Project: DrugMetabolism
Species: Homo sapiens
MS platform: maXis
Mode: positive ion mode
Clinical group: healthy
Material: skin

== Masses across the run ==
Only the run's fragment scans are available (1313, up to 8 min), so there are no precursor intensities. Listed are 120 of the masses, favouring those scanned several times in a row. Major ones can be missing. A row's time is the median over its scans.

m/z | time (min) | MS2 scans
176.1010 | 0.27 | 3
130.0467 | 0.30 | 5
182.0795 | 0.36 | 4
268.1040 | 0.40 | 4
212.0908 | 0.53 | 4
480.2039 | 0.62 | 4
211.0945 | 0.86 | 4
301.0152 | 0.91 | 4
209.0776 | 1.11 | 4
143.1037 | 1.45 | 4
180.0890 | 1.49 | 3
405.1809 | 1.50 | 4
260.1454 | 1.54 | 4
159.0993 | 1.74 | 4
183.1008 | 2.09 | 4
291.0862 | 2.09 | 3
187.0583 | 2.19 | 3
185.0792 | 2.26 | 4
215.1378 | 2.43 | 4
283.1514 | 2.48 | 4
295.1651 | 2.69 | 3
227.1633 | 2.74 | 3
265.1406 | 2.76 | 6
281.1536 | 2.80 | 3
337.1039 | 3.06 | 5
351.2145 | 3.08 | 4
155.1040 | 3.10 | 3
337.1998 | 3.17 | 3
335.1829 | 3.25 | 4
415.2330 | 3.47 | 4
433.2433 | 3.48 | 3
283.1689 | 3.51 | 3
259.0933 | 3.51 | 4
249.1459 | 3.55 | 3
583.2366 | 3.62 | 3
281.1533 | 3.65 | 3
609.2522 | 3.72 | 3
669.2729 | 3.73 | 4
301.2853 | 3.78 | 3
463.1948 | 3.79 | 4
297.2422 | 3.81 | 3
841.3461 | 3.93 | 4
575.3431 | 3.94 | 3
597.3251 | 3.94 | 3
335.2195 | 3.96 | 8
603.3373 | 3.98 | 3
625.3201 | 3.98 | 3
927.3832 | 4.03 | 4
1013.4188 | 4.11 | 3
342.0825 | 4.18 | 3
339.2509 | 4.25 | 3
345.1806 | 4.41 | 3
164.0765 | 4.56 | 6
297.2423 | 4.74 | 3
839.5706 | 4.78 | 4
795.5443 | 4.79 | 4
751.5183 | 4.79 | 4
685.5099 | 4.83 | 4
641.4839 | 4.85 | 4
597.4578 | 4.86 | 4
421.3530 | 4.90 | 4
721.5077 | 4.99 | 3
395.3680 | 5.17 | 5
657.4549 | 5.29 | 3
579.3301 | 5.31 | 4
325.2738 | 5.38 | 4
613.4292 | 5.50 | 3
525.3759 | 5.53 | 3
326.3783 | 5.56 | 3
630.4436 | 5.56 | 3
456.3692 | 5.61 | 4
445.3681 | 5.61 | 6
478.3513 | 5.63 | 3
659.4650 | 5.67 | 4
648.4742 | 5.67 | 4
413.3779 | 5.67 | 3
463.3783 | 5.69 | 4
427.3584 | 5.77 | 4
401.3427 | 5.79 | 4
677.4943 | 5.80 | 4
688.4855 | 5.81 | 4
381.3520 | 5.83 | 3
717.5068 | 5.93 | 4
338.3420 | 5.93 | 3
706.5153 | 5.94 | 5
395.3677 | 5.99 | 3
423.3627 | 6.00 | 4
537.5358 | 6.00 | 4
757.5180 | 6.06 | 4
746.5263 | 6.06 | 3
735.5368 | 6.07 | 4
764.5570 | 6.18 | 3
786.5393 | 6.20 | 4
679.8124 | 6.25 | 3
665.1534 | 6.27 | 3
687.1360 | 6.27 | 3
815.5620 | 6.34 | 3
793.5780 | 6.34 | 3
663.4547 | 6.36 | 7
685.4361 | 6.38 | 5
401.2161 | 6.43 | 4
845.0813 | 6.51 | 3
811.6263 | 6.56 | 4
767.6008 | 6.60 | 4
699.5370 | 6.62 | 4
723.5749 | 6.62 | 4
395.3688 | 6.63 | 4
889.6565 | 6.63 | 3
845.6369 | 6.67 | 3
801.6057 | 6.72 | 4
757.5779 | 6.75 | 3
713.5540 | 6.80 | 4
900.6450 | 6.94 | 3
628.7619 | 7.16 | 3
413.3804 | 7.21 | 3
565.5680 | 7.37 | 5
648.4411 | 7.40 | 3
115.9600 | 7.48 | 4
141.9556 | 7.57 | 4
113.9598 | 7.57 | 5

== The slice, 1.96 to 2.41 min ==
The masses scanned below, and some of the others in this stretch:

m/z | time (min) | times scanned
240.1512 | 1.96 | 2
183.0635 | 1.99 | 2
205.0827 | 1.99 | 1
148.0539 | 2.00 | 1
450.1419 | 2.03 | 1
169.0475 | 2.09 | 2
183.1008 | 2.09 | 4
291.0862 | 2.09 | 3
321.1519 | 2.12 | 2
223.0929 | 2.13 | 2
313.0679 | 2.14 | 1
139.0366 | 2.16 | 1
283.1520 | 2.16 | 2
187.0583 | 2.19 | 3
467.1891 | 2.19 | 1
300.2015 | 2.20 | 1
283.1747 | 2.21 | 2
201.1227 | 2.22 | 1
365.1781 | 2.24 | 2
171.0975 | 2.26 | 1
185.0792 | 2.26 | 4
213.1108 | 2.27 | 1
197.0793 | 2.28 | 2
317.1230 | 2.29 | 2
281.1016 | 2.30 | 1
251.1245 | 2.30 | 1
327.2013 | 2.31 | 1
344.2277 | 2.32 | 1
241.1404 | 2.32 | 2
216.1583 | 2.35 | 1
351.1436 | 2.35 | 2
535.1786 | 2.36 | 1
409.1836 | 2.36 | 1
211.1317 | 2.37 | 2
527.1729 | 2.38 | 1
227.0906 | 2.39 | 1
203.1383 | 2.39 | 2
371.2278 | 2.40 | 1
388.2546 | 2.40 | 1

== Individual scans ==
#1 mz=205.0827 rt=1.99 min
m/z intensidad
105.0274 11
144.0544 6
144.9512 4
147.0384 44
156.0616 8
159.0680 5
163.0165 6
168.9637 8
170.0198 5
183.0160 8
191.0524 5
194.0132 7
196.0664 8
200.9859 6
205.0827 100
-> Ion formula probably C10H14NaO3+. This scan alone may not settle the call.

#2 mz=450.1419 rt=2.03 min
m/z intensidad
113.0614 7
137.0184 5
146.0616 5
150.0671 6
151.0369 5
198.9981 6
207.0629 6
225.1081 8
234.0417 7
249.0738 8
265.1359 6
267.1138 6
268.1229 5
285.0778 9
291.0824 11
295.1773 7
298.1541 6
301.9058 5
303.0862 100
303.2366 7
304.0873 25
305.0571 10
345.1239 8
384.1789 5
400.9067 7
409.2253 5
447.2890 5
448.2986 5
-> [M+H]+ of C19H23N5O6S; best candidate, uncertain: Nc1nc2c(c(=O)[nH]1)CC(CCc1ccc(C(=O)NC(CCC(=O)O)C(=O)O)s1)CN2.
Peak formulas, by exact mass: 291.0824 = C15H15O6+ (C4H9N5S lost); 225.1081 = C7H17N2O6+; 137.0184 = C2H5N2O5+
Candidates for C19H23N5O6S [M+H]+, with the chance of each: Nc1nc2c(c(=O)[nH]1)CC(CCc1ccc(C(=O)NC(CCC(=O)O)C(=O)O)s1)CN2 (55%); not listed (45%)

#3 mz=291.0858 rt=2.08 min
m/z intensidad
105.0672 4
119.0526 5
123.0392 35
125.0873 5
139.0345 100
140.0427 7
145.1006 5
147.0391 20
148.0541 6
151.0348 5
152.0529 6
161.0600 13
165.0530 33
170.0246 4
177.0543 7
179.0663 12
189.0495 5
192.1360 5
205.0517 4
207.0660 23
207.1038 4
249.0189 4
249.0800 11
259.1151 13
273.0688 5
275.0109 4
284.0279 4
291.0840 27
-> Ion formula C15H15O6+; adduct and structure open. This scan alone may not settle the call. Some main peaks are unassigned, so the spectrum may be mixed.

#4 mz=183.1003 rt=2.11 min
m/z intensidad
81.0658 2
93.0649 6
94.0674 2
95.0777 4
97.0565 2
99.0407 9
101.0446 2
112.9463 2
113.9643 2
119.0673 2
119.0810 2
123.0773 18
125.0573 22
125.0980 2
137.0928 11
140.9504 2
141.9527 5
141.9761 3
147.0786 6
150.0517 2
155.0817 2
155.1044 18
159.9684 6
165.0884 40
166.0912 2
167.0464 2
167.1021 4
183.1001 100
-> Ion formula probably C10H15O3+.

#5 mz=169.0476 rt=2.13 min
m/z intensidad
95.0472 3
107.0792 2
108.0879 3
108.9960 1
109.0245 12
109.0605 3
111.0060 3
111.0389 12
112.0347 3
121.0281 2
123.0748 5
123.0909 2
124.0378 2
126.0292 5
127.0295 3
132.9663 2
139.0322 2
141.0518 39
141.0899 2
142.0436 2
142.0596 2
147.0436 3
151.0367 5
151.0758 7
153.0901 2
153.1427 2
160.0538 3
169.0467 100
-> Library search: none. No confident formula. Mass differences fit H2O to 151.0367, CO to 141.0518.

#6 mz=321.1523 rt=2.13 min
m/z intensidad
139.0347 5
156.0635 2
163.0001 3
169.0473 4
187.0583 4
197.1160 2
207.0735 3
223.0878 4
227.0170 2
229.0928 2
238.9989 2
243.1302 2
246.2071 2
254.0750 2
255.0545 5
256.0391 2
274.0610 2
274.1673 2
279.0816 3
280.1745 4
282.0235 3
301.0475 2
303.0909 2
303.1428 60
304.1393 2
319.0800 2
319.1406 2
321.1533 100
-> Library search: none. Candidate ion formulas, none certain: C14H25O8+ 0.85. The first would be C14H24O8 as [M+H]+. Assuming C14H25O8+: assigned product ions: 303.1428 C14H23O7+, 187.0583 C8H11O5+, 169.0473 C8H9O4+. Mass differences fit H2O to 303.1428.

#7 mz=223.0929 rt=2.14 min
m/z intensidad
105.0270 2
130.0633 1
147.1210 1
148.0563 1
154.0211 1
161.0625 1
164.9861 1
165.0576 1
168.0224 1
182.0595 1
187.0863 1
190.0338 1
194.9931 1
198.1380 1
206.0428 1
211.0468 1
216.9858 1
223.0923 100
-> Ion formula probably C10H16NaO4+. This scan alone may not settle the call.

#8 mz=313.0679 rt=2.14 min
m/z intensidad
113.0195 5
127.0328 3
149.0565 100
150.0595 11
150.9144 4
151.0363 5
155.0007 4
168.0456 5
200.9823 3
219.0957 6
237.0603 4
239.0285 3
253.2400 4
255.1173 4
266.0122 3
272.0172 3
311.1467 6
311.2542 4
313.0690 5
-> Tentatively epicatechin, Oc1cc(O)c2c(c1)OC(c1ccc(O)c(O)c1)C(O)C2 or a related isomer (C15H14O6, [M+Na]+). Another ion of the same compound would help confirm this.
Peak formulas, by exact mass: 313.0690 = C15H14NaO6+ (precursor); 151.0363 = C6H8NaO3+ (C9H6O3 lost); 149.0565 = C7H10NaO2+ (C8H4O4 lost); 113.0195 = C3H6NaO3+

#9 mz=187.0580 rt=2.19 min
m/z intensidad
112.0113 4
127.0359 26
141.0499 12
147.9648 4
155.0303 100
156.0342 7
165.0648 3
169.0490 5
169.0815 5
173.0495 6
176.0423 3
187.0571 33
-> Ion formula C8H11O5+; adduct and structure open. This scan alone may not settle the call. Some main peaks are unassigned, so the spectrum may be mixed.

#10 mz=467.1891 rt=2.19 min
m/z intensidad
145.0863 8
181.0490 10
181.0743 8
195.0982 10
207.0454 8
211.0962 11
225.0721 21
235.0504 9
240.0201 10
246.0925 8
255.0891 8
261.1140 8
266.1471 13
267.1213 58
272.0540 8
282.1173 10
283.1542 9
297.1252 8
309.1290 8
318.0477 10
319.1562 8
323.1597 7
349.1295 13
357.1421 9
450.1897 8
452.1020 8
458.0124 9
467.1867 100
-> Ion formula probably C21H32NaO10+. Another ion of the same compound would help confirm this.
Peak formulas, by exact mass: 467.1867 = C21H32NaO10+ (precursor); 349.1295 = C18H21O7+; 283.1542 = C15H23O5+ (C6H9NaO5 lost); 225.0721 = C9H14NaO5+; 211.0962 = C11H15O4+; 207.0454 = C5H12NaO7+; 195.0982 = C9H16NaO3+; 181.0490 = C9H9O4+; 145.0863 = C7H13O3+

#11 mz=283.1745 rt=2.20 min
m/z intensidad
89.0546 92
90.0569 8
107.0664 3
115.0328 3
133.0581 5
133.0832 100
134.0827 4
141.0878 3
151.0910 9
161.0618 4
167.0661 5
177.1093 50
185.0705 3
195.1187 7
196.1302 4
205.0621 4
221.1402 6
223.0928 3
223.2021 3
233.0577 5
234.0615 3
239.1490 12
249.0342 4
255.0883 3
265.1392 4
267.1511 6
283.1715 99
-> Ion formula C12H27O7+; adduct and structure open. This scan alone may not settle the call. Some main peaks are unassigned, so the spectrum may be mixed.

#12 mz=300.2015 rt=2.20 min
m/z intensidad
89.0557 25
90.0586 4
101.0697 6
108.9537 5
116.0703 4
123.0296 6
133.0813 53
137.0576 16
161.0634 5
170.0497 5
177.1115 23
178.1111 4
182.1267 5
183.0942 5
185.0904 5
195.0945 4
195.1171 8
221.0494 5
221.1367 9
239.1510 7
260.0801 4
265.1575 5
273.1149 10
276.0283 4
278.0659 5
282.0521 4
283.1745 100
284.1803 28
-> Ion formula probably C12H30NO7+. Another ion of the same compound would help confirm this.

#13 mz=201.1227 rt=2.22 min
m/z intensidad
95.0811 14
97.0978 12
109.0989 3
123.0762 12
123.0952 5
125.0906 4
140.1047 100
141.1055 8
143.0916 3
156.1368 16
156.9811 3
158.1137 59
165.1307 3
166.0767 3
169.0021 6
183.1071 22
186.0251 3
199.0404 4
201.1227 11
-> Ion formula C9H17N2O3+; adduct and structure open. This scan alone may not settle the call.

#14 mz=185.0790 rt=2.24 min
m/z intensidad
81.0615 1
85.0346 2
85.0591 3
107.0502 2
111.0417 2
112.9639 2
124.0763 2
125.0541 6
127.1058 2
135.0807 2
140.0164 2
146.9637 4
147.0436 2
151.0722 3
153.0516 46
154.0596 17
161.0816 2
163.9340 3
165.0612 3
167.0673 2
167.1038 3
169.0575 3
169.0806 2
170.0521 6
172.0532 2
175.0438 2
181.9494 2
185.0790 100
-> Ion formula C9H13O4+; adduct and structure open.

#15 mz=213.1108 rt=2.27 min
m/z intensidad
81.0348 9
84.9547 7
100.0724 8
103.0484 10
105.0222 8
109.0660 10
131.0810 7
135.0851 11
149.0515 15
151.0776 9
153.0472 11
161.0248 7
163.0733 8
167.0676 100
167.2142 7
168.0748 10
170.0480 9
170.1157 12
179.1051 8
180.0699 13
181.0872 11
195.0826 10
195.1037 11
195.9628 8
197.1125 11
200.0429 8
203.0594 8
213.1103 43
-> Ion formula C11H17O4+; adduct and structure open. This scan alone may not settle the call. Some main peaks are unassigned, so the spectrum may be mixed.

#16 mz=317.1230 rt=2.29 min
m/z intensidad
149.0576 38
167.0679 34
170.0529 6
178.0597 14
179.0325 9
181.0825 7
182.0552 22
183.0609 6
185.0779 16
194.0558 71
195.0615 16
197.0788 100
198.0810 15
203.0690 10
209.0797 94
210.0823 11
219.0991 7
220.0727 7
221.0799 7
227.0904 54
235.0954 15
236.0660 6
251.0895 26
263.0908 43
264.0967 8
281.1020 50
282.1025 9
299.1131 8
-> Likely formula C14H20O8 ([M+H]+, ion C14H21O8+).
Peak formulas, by exact mass: 299.1131 = C14H19O7+ (H2O lost); 281.1020 = C14H17O6+ (2 H2O lost); 263.0908 = C14H15O5+ (3 H2O lost); 251.0895 = C13H15O5+; 235.0954 = C13H15O4+; 227.0904 = C11H15O5+ (C3H6O3 lost); 221.0799 = C12H13O4+; 219.0991 = C13H15O3+; 209.0797 = C11H13O4+ (C3H8O4 lost); 203.0690 = C12H11O3+; 197.0788 = C10H13O4+ (C4H8O4 lost); 167.0679 = C9H11O3+ (C5H10O5 lost); 149.0576 = C9H9O2+ (C5H12O6 lost)

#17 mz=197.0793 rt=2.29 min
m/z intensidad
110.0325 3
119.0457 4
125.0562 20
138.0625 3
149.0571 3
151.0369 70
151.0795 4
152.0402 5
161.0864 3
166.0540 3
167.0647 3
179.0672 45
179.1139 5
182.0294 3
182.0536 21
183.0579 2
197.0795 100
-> Ion formula C10H13O4+; adduct and structure open. This scan alone may not settle the call.

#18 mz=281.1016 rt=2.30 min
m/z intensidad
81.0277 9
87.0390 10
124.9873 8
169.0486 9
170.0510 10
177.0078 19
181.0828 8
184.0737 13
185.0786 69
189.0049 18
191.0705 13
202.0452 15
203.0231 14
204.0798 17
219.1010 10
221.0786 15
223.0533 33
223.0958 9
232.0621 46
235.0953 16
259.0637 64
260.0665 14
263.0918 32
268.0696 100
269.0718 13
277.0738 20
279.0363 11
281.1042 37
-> Ion formula probably C14H17O6+. May be an in-source fragment. Some main peaks are unassigned, so the spectrum may be mixed.

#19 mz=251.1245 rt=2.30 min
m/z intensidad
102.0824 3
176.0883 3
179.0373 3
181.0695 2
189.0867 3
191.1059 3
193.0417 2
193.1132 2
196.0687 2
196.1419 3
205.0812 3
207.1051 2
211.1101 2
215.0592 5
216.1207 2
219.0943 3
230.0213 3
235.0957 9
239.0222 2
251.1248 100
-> Ion formula probably C12H20NaO4+. Another ion of the same compound would help confirm this.

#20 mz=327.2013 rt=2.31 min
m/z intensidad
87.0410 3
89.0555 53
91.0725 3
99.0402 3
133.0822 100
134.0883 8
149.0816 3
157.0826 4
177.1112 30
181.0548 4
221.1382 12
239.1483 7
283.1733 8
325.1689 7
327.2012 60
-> Ion formula probably C14H31O8+. This scan alone may not settle the call. Some main peaks are unassigned, so the spectrum may be mixed.

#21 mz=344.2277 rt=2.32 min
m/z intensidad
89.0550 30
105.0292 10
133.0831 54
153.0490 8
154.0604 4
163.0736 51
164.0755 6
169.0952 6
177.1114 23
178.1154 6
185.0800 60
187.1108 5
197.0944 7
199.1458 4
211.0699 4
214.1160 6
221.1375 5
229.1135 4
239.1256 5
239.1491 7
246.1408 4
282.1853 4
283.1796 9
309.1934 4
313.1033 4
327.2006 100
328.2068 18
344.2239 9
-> Ion formula probably C14H34NO8+. Another ion of the same compound would help confirm this.
Peak formulas, by exact mass: 344.2239 = C14H34NO8+ (precursor); 327.2006 = C14H31O8+ (NH3 lost); 239.1491 = C10H23O6+ (C4H11NO2 lost); 187.1108 = C13H15O+; 185.0800 = C9H13O4+; 177.1114 = C8H17O4+; 163.0736 = C10H11O2+

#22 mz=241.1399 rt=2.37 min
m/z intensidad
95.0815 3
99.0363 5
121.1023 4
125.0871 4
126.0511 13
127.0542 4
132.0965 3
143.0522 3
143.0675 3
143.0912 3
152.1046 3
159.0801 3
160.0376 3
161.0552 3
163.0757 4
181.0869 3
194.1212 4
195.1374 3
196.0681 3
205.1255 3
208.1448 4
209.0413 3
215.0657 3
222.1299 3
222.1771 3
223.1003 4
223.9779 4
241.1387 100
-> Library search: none. No confident formula. Mass differences fit C6H10O4 to 95.0815. Low-mass fragments fit 121.1023 C9H13+.

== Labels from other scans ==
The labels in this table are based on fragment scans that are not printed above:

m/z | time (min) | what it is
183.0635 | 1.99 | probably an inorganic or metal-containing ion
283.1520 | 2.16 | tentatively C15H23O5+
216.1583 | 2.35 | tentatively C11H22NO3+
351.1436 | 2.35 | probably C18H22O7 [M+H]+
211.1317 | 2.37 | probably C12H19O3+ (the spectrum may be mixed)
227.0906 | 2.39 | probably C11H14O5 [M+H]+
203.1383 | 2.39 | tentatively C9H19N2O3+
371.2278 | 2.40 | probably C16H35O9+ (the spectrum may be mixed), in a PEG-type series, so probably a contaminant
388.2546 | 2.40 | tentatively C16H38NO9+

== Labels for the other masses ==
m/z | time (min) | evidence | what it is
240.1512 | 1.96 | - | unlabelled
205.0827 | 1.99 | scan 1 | tentatively C10H14NaO3+
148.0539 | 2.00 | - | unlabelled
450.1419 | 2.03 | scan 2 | tentatively Nc1nc2c(c(=O)[nH]1)CC(CCc1ccc(C(=O)NC(CCC(=O)O)C(=O)O)s1)CN2, C19H23N5O6S [M+H]+
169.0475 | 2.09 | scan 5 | unlabelled
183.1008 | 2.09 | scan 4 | tentatively C10H15O3+
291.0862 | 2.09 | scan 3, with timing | probably [M+H]+ of the molecule that gives 313.0679 (tentatively epicatechin or an isomer)
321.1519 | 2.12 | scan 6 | unlabelled
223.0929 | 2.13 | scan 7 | tentatively C10H16NaO4+
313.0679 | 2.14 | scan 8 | tentatively epicatechin or an isomer, C15H14O6 [M+Na]+
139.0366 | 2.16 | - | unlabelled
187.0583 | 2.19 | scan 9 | probably C8H11O5+ (the spectrum may be mixed)
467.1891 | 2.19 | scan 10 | tentatively C21H32NaO10+
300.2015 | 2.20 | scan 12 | tentatively C12H30NO7+
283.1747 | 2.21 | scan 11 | probably C12H27O7+ (the spectrum may be mixed), in a PEG-type series, so probably a contaminant
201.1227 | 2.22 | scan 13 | probably C9H17N2O3+
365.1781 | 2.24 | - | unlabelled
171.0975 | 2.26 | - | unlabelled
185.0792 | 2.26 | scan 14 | probably C9H13O4+
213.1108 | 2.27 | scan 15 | probably C11H17O4+ (the spectrum may be mixed)
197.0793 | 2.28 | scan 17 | probably C10H13O4+
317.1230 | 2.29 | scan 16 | probably C14H20O8 [M+H]+
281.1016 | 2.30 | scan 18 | tentatively C14H17O6+ (the spectrum may be mixed)
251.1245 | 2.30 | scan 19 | tentatively C12H20NaO4+
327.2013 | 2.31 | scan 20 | tentatively C14H31O8+ (the spectrum may be mixed), in a PEG-type series, so probably a contaminant
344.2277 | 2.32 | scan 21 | tentatively C14H34NO8+
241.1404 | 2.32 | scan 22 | unlabelled
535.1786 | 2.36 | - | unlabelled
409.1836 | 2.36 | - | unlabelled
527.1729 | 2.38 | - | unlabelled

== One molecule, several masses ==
- At 2.14 min, 2 masses probably come from one molecule, tentatively epicatechin or an isomer (C15H14O6): 313.0679 [M+Na]+ and 291.0862 [M+H]+.